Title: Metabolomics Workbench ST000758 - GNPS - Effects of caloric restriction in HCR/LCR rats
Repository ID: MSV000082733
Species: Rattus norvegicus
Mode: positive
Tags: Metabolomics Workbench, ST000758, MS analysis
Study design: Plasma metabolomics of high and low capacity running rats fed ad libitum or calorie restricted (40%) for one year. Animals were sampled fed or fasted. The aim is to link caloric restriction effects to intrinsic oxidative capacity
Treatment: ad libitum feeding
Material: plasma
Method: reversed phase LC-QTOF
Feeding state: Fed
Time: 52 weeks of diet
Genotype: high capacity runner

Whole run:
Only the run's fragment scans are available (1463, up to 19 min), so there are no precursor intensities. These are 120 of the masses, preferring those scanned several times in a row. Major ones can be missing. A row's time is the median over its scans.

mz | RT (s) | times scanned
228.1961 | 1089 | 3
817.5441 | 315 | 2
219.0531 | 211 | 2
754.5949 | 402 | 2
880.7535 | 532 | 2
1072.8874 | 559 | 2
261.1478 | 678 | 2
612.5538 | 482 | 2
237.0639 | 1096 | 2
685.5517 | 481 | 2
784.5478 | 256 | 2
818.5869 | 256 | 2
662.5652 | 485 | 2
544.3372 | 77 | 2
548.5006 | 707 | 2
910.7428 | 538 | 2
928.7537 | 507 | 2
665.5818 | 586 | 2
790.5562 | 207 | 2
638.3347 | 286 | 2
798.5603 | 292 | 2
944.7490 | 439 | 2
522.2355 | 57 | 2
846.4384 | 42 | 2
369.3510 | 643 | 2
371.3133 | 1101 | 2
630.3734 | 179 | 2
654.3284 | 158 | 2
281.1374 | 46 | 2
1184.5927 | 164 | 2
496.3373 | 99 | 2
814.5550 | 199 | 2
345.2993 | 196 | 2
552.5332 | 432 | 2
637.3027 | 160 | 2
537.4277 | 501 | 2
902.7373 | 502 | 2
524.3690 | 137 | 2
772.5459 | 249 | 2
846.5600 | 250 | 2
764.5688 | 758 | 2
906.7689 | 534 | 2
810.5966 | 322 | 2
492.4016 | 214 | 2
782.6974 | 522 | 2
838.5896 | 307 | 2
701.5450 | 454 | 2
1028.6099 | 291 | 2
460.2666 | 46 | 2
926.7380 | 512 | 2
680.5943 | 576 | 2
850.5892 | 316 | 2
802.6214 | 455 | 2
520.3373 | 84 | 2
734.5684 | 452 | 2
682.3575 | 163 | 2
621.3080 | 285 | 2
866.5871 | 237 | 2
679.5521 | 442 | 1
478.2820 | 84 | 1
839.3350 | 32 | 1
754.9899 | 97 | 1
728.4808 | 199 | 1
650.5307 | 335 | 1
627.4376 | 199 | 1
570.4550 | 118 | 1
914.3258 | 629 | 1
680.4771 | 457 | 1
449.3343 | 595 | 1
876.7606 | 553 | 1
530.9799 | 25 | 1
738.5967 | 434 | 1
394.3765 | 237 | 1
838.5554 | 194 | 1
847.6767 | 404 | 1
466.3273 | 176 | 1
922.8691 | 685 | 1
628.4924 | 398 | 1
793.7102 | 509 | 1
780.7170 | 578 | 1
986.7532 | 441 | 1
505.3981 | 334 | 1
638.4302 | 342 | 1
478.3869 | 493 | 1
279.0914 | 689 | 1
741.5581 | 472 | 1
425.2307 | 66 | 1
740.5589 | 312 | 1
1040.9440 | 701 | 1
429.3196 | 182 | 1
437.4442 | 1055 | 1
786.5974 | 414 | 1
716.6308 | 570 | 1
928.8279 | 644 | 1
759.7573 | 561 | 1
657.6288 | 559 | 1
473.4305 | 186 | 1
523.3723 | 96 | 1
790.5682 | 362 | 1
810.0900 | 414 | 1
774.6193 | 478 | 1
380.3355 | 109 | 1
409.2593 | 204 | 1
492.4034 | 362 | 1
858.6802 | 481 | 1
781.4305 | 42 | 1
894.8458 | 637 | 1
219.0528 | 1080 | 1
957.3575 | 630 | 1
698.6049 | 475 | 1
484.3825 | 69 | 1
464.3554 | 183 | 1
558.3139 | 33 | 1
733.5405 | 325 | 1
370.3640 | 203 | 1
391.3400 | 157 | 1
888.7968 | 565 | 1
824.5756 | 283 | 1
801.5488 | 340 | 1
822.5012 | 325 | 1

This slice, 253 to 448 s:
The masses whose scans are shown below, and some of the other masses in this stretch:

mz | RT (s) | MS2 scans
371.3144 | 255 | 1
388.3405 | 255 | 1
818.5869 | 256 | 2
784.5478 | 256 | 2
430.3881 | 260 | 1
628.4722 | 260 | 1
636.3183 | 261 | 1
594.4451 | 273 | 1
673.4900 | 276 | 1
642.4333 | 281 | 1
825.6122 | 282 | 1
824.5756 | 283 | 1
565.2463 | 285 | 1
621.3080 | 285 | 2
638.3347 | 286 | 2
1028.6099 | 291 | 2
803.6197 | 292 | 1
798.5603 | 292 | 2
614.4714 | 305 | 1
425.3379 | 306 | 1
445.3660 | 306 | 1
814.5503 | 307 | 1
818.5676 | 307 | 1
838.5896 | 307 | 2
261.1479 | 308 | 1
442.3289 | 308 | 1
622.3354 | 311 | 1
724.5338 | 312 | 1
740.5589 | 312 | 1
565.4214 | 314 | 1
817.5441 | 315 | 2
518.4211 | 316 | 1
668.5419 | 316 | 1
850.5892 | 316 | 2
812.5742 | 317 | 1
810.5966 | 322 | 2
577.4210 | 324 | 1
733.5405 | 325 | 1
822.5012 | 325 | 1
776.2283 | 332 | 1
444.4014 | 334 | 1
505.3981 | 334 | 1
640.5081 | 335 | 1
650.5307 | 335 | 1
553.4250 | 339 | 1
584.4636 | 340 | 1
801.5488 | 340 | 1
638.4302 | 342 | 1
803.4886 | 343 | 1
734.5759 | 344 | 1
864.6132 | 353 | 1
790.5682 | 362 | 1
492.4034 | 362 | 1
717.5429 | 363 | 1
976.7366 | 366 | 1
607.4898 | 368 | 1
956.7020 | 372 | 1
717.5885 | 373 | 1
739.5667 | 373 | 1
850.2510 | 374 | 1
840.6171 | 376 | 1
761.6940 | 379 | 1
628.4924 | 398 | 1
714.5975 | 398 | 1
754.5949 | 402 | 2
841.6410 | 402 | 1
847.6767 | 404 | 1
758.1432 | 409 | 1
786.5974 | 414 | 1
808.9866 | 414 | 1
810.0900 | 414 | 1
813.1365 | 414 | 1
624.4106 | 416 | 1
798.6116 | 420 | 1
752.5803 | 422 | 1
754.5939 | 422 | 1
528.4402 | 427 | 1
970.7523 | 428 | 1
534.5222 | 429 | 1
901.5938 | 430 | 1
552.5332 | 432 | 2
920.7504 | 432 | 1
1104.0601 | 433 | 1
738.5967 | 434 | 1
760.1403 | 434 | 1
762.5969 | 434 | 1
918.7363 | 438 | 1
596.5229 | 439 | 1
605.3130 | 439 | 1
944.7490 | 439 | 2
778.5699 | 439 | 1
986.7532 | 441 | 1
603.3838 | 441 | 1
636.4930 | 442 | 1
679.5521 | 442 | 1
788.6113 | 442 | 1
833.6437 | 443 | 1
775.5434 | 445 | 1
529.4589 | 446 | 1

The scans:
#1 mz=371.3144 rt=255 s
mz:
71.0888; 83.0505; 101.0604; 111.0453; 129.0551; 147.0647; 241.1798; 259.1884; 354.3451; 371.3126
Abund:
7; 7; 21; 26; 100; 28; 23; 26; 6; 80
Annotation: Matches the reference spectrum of Di(2-ethylhexyl) adipate. Formula C22H42O4, ion [M+H]+, structure CCCCC(CC)COC(=O)CCCCC(=O)OCC(CC)CCCC.
Peak formulas, by exact mass: 371.3126 = C22H43O4+ (precursor) | 241.1798 = C14H25O3+ from *C(=O)CCCCC(=O)OCC(CC)CCCC | 147.0647 = C6H11O4+ | 129.0551 = C6H9O3+ | 111.0453 = C6H7O2+ | 101.0604 = C5H9O2+ | 83.0505 = C5H7O+

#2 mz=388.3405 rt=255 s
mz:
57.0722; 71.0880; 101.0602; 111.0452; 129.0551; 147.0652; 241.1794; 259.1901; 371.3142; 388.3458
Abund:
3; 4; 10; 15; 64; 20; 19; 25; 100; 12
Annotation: Appears at about the same time as scan 1, and the two masses fit one molecule, C22H42O4, as [M+H]+ there and [M+NH4]+ here. So this ion is probably C22H46NO4+.
Peak formulas, by exact mass: 388.3458 = C22H46NO4+ (precursor) | 371.3142 = C22H43O4+ loss of NH3 | 259.1901 = C14H27O4+ loss of C8H19N | 147.0652 = C6H11O4+ | 129.0551 = C6H9O3+ | 111.0452 = C6H7O2+ | 101.0602 = C5H9O2+

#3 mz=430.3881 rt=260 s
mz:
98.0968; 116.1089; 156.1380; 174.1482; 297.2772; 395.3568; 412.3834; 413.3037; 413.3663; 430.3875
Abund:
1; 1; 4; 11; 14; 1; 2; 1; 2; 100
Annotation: Likely formula C25H51NO4 ([M+H]+, ion C25H52NO4+). (p = 0.97). Likely class: Fatty Acyls.
Peak formulas, by exact mass: 430.3875 = C25H52NO4+ (precursor) | 413.3663 = C25H49O4+ loss of NH3 | 297.2772 = C19H37O2+ loss of C6H15NO2 | 174.1482 = C9H20NO2+ | 156.1380 = C9H18NO+ | 98.0968 = C6H12N+
Chance of each structure for C25H51NO4 [M+H]+: CCCCCCCCCCCCCCCC(=O)OC(C)CN(CC(C)O)CC(C)O (in silico): 17% | other: 83%

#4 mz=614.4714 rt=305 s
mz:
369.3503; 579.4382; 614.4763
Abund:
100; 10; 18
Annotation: Likely formula C38H60O5 ([M+NH4]+, ion C38H64NO5+). (p = 0.82).
Peak formulas, by exact mass: 614.4763 = C38H64NO5+ (precursor) | 579.4382 = C38H59O4+ loss of H2O + NH3 | 369.3503 = C27H45+

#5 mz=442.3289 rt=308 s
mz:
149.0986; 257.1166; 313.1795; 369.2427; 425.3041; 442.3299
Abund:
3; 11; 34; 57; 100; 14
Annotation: Ion formula C28H44NO3+; adduct and structure open. (p = 0.98).
Peak formulas, by exact mass: 442.3299 = C28H44NO3+ (precursor) | 425.3041 = C28H41O3+ loss of NH3 | 369.2427 = C24H33O3+ loss of C4H11N | 313.1795 = C20H25O3+ loss of C8H19N | 257.1166 = C16H17O3+ loss of C12H27N

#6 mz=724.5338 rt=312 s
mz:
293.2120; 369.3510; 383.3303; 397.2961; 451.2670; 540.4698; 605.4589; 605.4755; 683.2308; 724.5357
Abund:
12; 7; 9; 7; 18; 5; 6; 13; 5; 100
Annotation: Ranked ion formulas (unconfirmed): C38H80NO7P2+, score 0.08. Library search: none.

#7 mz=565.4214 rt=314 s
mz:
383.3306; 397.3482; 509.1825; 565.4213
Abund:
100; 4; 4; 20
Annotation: Ranked ion formulas (unconfirmed): C37H57O4+, score 0.39. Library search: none.

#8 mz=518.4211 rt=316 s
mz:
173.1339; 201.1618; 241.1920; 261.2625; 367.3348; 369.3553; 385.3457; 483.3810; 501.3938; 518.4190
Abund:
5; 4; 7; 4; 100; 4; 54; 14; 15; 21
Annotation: Likely formula C32H52O4 ([M+NH4]+, ion C32H56NO4+). (p = 0.98). Likely class: Steroids and steroid derivatives.
Peak formulas, by exact mass: 518.4190 = C32H56NO4+ (precursor) | 501.3938 = C32H53O4+ loss of NH3 | 483.3810 = C32H51O3+ loss of H2O + NH3 | 385.3457 = C27H45O+ loss of C5H11NO3 | 367.3348 = C27H43+ loss of C5H13NO4 | 173.1339 = C13H17+

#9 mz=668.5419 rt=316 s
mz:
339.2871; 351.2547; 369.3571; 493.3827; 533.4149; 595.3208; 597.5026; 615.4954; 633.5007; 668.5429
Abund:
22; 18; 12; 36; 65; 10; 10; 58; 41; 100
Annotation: Best ion formula, uncertain: C39H74NO7+. The call may need more than this one scan.

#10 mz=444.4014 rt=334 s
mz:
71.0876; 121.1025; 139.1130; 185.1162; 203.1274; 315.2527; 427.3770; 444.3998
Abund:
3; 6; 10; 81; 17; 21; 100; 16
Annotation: Ion formula C26H54NO4+; adduct and structure open. (p = 1.00).
Peak formulas, by exact mass: 427.3770 = C26H51O4+ loss of NH3 | 315.2527 = C18H35O4+ loss of C8H19N | 203.1274 = C10H19O4+ | 185.1162 = C10H17O3+ | 139.1130 = C9H15O+ | 121.1025 = C9H13+

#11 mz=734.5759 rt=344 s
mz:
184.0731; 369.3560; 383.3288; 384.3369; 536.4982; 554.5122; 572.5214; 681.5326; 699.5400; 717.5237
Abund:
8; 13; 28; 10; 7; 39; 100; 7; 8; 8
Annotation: Likely formula C40H79NO10 ([M+H]+, ion C40H80NO10+). (p = 0.96). Likely class: Sphingolipids.
Peak formulas, by exact mass: 699.5400 = C40H75O9+ loss of H2O + NH3 | 681.5326 = C40H73O8+ loss of 2 H2O + NH3 | 572.5214 = C38H68O3+• | 554.5122 = C34H68NO4+ loss of C6H12O6 | 383.3288 = C27H43O+

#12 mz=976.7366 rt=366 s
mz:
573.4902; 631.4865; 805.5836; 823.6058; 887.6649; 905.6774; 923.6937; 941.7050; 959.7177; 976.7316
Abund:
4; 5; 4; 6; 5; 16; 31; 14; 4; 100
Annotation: Neutral losses: NH3 to 959.7177, H2O + NH3 to 941.7050. No formula scored well. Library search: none.

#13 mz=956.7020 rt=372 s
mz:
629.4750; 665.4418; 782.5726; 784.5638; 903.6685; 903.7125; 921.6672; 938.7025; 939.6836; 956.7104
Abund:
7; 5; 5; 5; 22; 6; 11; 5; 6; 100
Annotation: Neutral losses: NH3 to 939.6836, H2O to 938.7025, H2O + NH3 to 921.6672. No formula scored well. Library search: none.

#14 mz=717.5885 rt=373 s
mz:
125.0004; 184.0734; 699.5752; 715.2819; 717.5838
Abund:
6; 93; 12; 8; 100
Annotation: SM 35:1;O2, C40H81N2O6P, [M+H]+; sphingomyelin by its class-specific fragments.
Peak formulas, by exact mass: 717.5838 = C40H82N2O6P+ (precursor) | 184.0734 = C5H15NO4P+ | 125.0004 = C2H6O4P+

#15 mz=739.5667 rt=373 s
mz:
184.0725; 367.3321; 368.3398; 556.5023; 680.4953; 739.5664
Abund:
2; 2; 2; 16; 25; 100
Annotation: Comes out with scan 14, and the two masses fit one molecule, C40H81N2O6P, as [M+H]+ there and [M+Na]+ here. From this scan alone: Neutral losses: C3H9N to 680.4953. Ranked ion formulas (unconfirmed): C40H81N2NaO6P+, score 0.09. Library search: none.

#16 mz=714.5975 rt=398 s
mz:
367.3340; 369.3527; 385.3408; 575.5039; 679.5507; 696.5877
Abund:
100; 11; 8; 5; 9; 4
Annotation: Ranked ion formulas (unconfirmed): C40H80N3O7+, score 0.21. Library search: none.

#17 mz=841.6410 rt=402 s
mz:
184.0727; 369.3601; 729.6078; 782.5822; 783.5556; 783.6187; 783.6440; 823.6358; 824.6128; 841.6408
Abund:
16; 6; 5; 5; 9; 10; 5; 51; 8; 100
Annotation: Likely formula C47H86NO8P ([M+NH4]+, ion C47H90N2O8P+). (p = 0.73).
Peak formulas, by exact mass: 841.6408 = C47H90N2O8P+ (precursor) | 824.6128 = C47H87NO8P+ loss of NH3 | 823.6358 = C47H88N2O7P+ loss of H2O | 783.6187 = C45H86NO7P+• | 782.5822 = C45H83O8P+• | 184.0727 = C5H15NO4P+

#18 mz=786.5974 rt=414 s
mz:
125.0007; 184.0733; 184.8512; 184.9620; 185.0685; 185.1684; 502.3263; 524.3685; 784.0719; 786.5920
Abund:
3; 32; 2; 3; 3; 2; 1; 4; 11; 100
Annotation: phosphatidylcholine; PC 36:2; C44H84NO8P; [M+H]+.
Peak formulas, by exact mass: 524.3685 = C26H55NO7P+ | 502.3263 = C26H49NO6P+ | 184.0733 = C5H15NO4P+ | 125.0007 = C2H6O4P+

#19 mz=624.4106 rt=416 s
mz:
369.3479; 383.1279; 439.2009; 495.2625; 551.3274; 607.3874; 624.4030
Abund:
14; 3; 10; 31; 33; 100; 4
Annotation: Neutral losses: NH3 to 607.3874. Ranked ion formulas (unconfirmed): C40H54N3O3+, score 0.17. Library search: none.

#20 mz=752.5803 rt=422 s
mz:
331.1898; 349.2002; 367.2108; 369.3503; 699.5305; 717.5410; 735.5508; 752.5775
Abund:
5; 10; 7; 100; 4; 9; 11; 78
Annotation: Likely formula C47H74O6 ([M+NH4]+, ion C47H78NO6+). (p = 0.96). Likely class: Steroids and steroid derivatives.
Peak formulas, by exact mass: 752.5775 = C47H78NO6+ (precursor) | 369.3503 = C27H45+ | 367.2108 = C20H31O6+ | 349.2002 = C20H29O5+ | 331.1898 = C20H27O4+

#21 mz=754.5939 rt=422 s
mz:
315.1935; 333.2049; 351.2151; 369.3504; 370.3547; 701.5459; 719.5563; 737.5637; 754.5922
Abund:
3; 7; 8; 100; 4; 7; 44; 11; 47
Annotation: Likely formula C47H76O6 ([M+NH4]+, ion C47H80NO6+). (p = 1.00).
Peak formulas, by exact mass: 754.5922 = C47H80NO6+ (precursor) | 369.3504 = C27H45+ | 351.2151 = C20H31O5+ | 333.2049 = C20H29O4+
Chance of each structure for C47H76O6 [M+NH4]+: CCCCCC(C=CC1C2CC(OO2)C1CC=CCCCC(=O)OC1CCC2(C)C(=CCC3C2CCC2(C)C(C(C)CCCC(C)C)CCC32)C1)OO: 9% | CCCCCC(O)C=CC1C(=O)CC(O)C1CC(=O)CCCCC(=O)OC1CCC2(C)C(=CCC3C2CCC2(C)C(C(C)CCCC(C)C)CCC32)C1 (in silico): 8% | CCCCCC=CCC(C=CC1C2CC(OO2)C1CCCC(=O)OC1CCC2(C)C(=CCC3C2CCC2(C)C(C(C)CCCC(C)C)CCC32)C1)OO: 6% | CCCCCC=CC=CC1CC(C(CC=CCCCC(=O)OC2CCC3(C)C(=CCC4C3CCC3(C)C(C(C)CCCC(C)C)CCC43)C2)OO)OO1: 4% | other: 73%

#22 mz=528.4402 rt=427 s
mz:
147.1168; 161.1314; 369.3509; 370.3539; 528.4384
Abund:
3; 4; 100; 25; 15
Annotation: Best ion formula, uncertain: C34H58NO3+. (p = 0.54).
Peak formulas, by exact mass: 528.4384 = C34H58NO3+ (precursor) | 369.3509 = C27H45+ loss of C7H13NO3

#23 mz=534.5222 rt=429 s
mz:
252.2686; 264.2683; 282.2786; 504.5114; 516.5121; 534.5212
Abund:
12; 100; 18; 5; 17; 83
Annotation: Ion formula C35H68NO2+; adduct and structure open. (p = 1.00). Likely class: Sphingolipids.
Peak formulas, by exact mass: 534.5212 = C35H68NO2+ (precursor) | 516.5121 = C35H66NO+ loss of H2O | 504.5114 = C34H66NO+ loss of CH2O | 282.2786 = C18H36NO+ | 264.2683 = C18H34N+ | 252.2686 = C17H34N+

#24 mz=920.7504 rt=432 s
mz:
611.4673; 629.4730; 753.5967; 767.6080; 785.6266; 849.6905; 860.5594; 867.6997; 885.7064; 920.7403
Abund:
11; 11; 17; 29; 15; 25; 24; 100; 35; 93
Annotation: Best ion formula, uncertain: C55H102NO9+. The call may need more than this one scan.

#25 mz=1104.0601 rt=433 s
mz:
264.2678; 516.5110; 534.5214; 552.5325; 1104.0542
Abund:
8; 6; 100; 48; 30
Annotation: Best ion formula, uncertain: C70H139N2O6+. Much of the strong signal is not assigned to this ion.

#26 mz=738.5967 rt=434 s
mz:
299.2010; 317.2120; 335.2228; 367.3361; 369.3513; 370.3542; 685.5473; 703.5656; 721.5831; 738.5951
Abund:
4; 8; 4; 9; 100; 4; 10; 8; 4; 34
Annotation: [M+NH4]+ of C47H76O5; a weak lead is CCCCCC(O)C=CC1C(O)CC(=O)C1CC=CCCCC(=O)OC1CCC2(C)C(=CCC3C2CCC2(C)C(C(C)CCCC(C)C)CCC32)C1 or something close to it. (p = 0.51). Likely class: Steroids and steroid derivatives.
Peak formulas, by exact mass: 721.5831 = C47H77O5+ loss of NH3 | 703.5656 = C47H75O4+ loss of H2O + NH3 | 369.3513 = C27H45+ | 367.3361 = C27H43+ | 335.2228 = C20H31O4+ | 317.2120 = C20H29O3+
Chance of each structure for C47H76O5 [M+NH4]+: CCCCCC(O)C=CC1C(O)CC(=O)C1CC=CCCCC(=O)OC1CCC2(C)C(=CCC3C2CCC2(C)C(C(C)CCCC(C)C)CCC32)C1: 30% | other: 70%

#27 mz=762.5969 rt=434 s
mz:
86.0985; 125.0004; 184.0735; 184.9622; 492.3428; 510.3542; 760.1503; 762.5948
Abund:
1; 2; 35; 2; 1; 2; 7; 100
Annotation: [M+H]+ of PC 34:0, C42H84NO8P (rule-based lipid annotation).
Peak formulas, by exact mass: 762.5948 = C42H85NO8P+ (precursor) | 510.3542 = C25H53NO7P+ | 184.0735 = C5H15NO4P+ | 125.0004 = C2H6O4P+

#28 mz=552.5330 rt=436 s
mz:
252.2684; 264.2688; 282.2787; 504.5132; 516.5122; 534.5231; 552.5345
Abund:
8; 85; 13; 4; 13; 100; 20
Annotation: Level 3: Cer 18:1;O2/17:0 | C35H69NO3 | [M+H]+.
Peak formulas, by exact mass: 552.5345 = C35H70NO3+ (precursor) | 534.5231 = C35H68NO2+ loss of H2O | 516.5122 = C35H66NO+ loss of 2 H2O | 282.2787 = C18H36NO+ | 264.2688 = C18H34N+ | 252.2684 = C17H34N+

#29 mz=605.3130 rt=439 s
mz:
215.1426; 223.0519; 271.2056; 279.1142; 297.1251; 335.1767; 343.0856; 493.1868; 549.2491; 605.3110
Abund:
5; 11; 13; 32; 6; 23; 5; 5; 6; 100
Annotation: Formula C33H50O6P2, ion [M+H]+. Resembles Bis (2,4-di-tert-butylphenyl) pentaerythritol diphosphite (CC(C)(C)c1ccc(OP2OCC3(CO2)COP(Oc2ccc(C(C)(C)C)cc2C(C)(C)C)OC3)c(C(C)(C)C)c1) but not peak for peak; possibly an isomer.
Peak formulas, by exact mass: 605.3110 = C33H51O6P2+ (precursor) | 271.2056 = C19H27O+ | 223.0519 = C11H12O3P+ | 215.1426 = C15H19O+

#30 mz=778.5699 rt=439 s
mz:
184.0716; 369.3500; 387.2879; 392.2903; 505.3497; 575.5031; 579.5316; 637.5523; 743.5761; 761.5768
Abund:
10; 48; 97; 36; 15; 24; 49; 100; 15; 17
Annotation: Best ion formula, uncertain: C45H81NO7P+. (p = 0.88). Likely class: Glycerophospholipids.
Peak formulas, by exact mass: 761.5768 = C45H80NO6P+• | 575.5031 = C37H67O4+ | 392.2903 = C20H43NO4P+ | 387.2879 = C25H39O3+ | 369.3500 = C27H45+

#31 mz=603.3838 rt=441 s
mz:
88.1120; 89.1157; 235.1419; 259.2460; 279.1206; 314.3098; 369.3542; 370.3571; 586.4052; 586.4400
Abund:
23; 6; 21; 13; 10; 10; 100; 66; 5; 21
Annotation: Best ion formula, uncertain: C33H56NaO8+. (p = 0.69). Likely class: Steroids and steroid derivatives.
Peak formulas, by exact mass: 369.3542 = C27H45+ | 279.1206 = C13H20NaO5+

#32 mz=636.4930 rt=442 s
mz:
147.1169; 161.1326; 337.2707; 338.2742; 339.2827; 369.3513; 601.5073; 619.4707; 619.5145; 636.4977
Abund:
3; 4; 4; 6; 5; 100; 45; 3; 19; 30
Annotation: [M+NH4]+ of C41H62O4; a weak lead is CCC1CC(C)OC(c2ccc(C(=O)OC3CCC4(C)C(=CCC5C4CCC4(C)C(C(C)CCCC(C)C)CCC54)C3)cc2)O1 or something close to it. (p = 0.51). Likely class: Steroids and steroid derivatives.
Peak formulas, by exact mass: 636.4977 = C41H66NO4+ (precursor) | 369.3513 = C27H45+
Chance of each structure for C41H62O4 [M+NH4]+: CCC1CC(C)OC(c2ccc(C(=O)OC3CCC4(C)C(=CCC5C4CCC4(C)C(C(C)CCCC(C)C)CCC54)C3)cc2)O1: 11% | other: 89%

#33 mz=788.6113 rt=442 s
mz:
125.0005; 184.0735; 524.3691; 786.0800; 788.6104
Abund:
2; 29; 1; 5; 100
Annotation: phosphatidylcholine; PC 36:1; C44H86NO8P; [M+H]+. Only the total of carbons and double bonds is known.
Peak formulas, by exact mass: 788.6104 = C44H87NO8P+ (precursor) | 524.3691 = C26H55NO7P+ | 184.0735 = C5H15NO4P+ | 125.0005 = C2H6O4P+

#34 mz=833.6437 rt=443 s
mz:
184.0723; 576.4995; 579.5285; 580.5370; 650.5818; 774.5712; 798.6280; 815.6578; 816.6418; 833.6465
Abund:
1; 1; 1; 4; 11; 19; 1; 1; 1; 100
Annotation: Ion formula C47H91N2NaO6P+; adduct and structure open.

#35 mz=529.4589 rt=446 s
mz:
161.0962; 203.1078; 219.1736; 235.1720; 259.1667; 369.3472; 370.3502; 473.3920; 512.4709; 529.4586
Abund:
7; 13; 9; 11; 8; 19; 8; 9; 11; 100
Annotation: Best ion formula, uncertain: C35H61O3+. A better scan would help confirm this.

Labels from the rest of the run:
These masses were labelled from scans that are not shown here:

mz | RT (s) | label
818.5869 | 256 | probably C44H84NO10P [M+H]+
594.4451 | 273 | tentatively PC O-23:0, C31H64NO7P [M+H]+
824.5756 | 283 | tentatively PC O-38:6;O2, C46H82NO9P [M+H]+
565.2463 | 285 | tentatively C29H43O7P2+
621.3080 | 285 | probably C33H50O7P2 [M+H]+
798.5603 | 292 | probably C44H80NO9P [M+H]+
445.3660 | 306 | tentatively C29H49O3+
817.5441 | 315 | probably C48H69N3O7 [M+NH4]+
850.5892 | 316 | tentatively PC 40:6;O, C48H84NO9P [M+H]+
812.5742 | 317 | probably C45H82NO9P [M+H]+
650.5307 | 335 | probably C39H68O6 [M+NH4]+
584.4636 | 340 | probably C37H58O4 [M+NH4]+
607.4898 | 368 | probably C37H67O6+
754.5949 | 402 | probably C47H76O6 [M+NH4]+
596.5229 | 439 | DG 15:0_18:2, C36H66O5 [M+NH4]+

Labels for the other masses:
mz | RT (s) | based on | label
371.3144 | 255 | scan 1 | putatively Di(2-ethylhexyl) adipate, C22H42O4 [M+H]+, usually a lab contaminant
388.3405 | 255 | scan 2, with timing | probably [M+NH4]+ of the molecule that gives 371.3144 (putatively Di(2-ethylhexyl) adipate), usually a lab contaminant
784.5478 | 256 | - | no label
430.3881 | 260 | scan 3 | probably C25H51NO4 [M+H]+
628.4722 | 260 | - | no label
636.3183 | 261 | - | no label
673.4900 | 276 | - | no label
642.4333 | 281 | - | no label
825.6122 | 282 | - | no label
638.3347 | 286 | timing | probably [M+NH4]+ of the molecule that gives 621.3080 (C33H50O7P2)
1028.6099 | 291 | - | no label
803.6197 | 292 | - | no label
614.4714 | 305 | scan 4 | probably C38H60O5 [M+NH4]+
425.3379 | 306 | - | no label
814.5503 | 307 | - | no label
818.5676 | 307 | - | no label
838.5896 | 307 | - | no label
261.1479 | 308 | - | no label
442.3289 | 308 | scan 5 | C28H44NO3+
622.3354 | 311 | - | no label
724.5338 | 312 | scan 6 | no label
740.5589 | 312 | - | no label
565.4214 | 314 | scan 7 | no label
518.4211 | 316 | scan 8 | probably C32H52O4 [M+NH4]+
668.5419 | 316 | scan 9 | tentatively C39H74NO7+
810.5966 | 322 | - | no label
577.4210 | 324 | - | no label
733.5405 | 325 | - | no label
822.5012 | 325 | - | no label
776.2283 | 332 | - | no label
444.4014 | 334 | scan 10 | C26H54NO4+
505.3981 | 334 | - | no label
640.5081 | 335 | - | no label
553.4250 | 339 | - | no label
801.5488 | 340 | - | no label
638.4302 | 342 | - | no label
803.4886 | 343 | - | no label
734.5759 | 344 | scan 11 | probably C40H79NO10 [M+H]+
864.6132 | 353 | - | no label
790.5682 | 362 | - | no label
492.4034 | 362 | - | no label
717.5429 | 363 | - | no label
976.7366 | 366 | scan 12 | no label
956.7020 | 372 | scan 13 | no label
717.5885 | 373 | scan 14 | SM 35:1;O2, C40H81N2O6P [M+H]+
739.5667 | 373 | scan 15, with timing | probably [M+Na]+ of the molecule that gives 717.5885 (SM 35:1;O2)
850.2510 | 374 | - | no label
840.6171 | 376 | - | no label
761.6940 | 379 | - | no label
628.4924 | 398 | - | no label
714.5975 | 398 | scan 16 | no label
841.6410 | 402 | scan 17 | probably C47H86NO8P [M+NH4]+
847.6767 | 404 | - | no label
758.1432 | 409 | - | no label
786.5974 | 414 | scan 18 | PC 36:2, C44H84NO8P [M+H]+
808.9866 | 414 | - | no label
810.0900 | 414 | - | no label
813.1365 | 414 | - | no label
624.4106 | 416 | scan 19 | no label
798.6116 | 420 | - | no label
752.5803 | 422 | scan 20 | probably C47H74O6 [M+NH4]+
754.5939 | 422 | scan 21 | probably C47H76O6 [M+NH4]+
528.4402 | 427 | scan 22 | tentatively C34H58NO3+
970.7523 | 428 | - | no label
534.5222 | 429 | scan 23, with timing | probably [M+H-H2O]+ of the molecule that gives 552.5332 (Cer 18:1;O2/17:0)
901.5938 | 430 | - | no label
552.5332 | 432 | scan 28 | Cer 18:1;O2/17:0, C35H69NO3 [M+H]+
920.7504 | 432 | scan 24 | tentatively C55H102NO9+
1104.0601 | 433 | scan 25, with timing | probably [2M+H]+ of the molecule that gives 552.5332 (Cer 18:1;O2/17:0)
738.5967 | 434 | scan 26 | tentatively CCCCCC(O)C=CC1C(O)CC(=O)C1CC=CCCCC(=O)OC1CCC2(C)C(=CCC3C2CCC2(C)C(C(C)CCCC(C)C)CCC32)C1 or an isomer, C47H76O5 [M+NH4]+
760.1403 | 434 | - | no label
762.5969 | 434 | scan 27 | PC 34:0, C42H84NO8P [M+H]+
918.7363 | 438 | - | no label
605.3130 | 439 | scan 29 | tentatively Bis (2,4-di-tert-butylphenyl) pentaerythritol diphosphite or an isomer, C33H50O6P2 [M+H]+, usually a lab contaminant
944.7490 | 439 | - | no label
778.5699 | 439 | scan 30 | tentatively C45H81NO7P+
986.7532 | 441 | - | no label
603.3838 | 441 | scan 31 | tentatively C33H56NaO8+
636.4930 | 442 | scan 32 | tentatively CCC1CC(C)OC(c2ccc(C(=O)OC3CCC4(C)C(=CCC5C4CCC4(C)C(C(C)CCCC(C)C)CCC54)C3)cc2)O1 or an isomer, C41H62O4 [M+NH4]+
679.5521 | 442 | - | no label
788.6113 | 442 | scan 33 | PC 36:1, C44H86NO8P [M+H]+
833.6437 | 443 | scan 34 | probably C47H91N2NaO6P+
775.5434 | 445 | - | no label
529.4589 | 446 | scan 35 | tentatively C35H61O3+

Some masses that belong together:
- At 255 s, 2 masses probably come from one molecule, putatively Di(2-ethylhexyl) adipate (C22H42O4), usually a lab contaminant: 371.3144 [M+H]+ and 388.3405 [M+NH4]+.
- At 285 s, 2 masses probably come from one molecule, C33H50O7P2: 621.3080 [M+H]+ and 638.3347 [M+NH4]+.
- At 373 s, 2 masses probably come from one molecule, SM 35:1;O2 (C40H81N2O6P): 717.5885 [M+H]+ and 739.5667 [M+Na]+.
- At 432 s, 3 masses probably come from one molecule, Cer 18:1;O2/17:0 (C35H69NO3): 552.5332 [M+H]+, 534.5222 [M+H-H2O]+ and 1104.0601 [2M+H]+.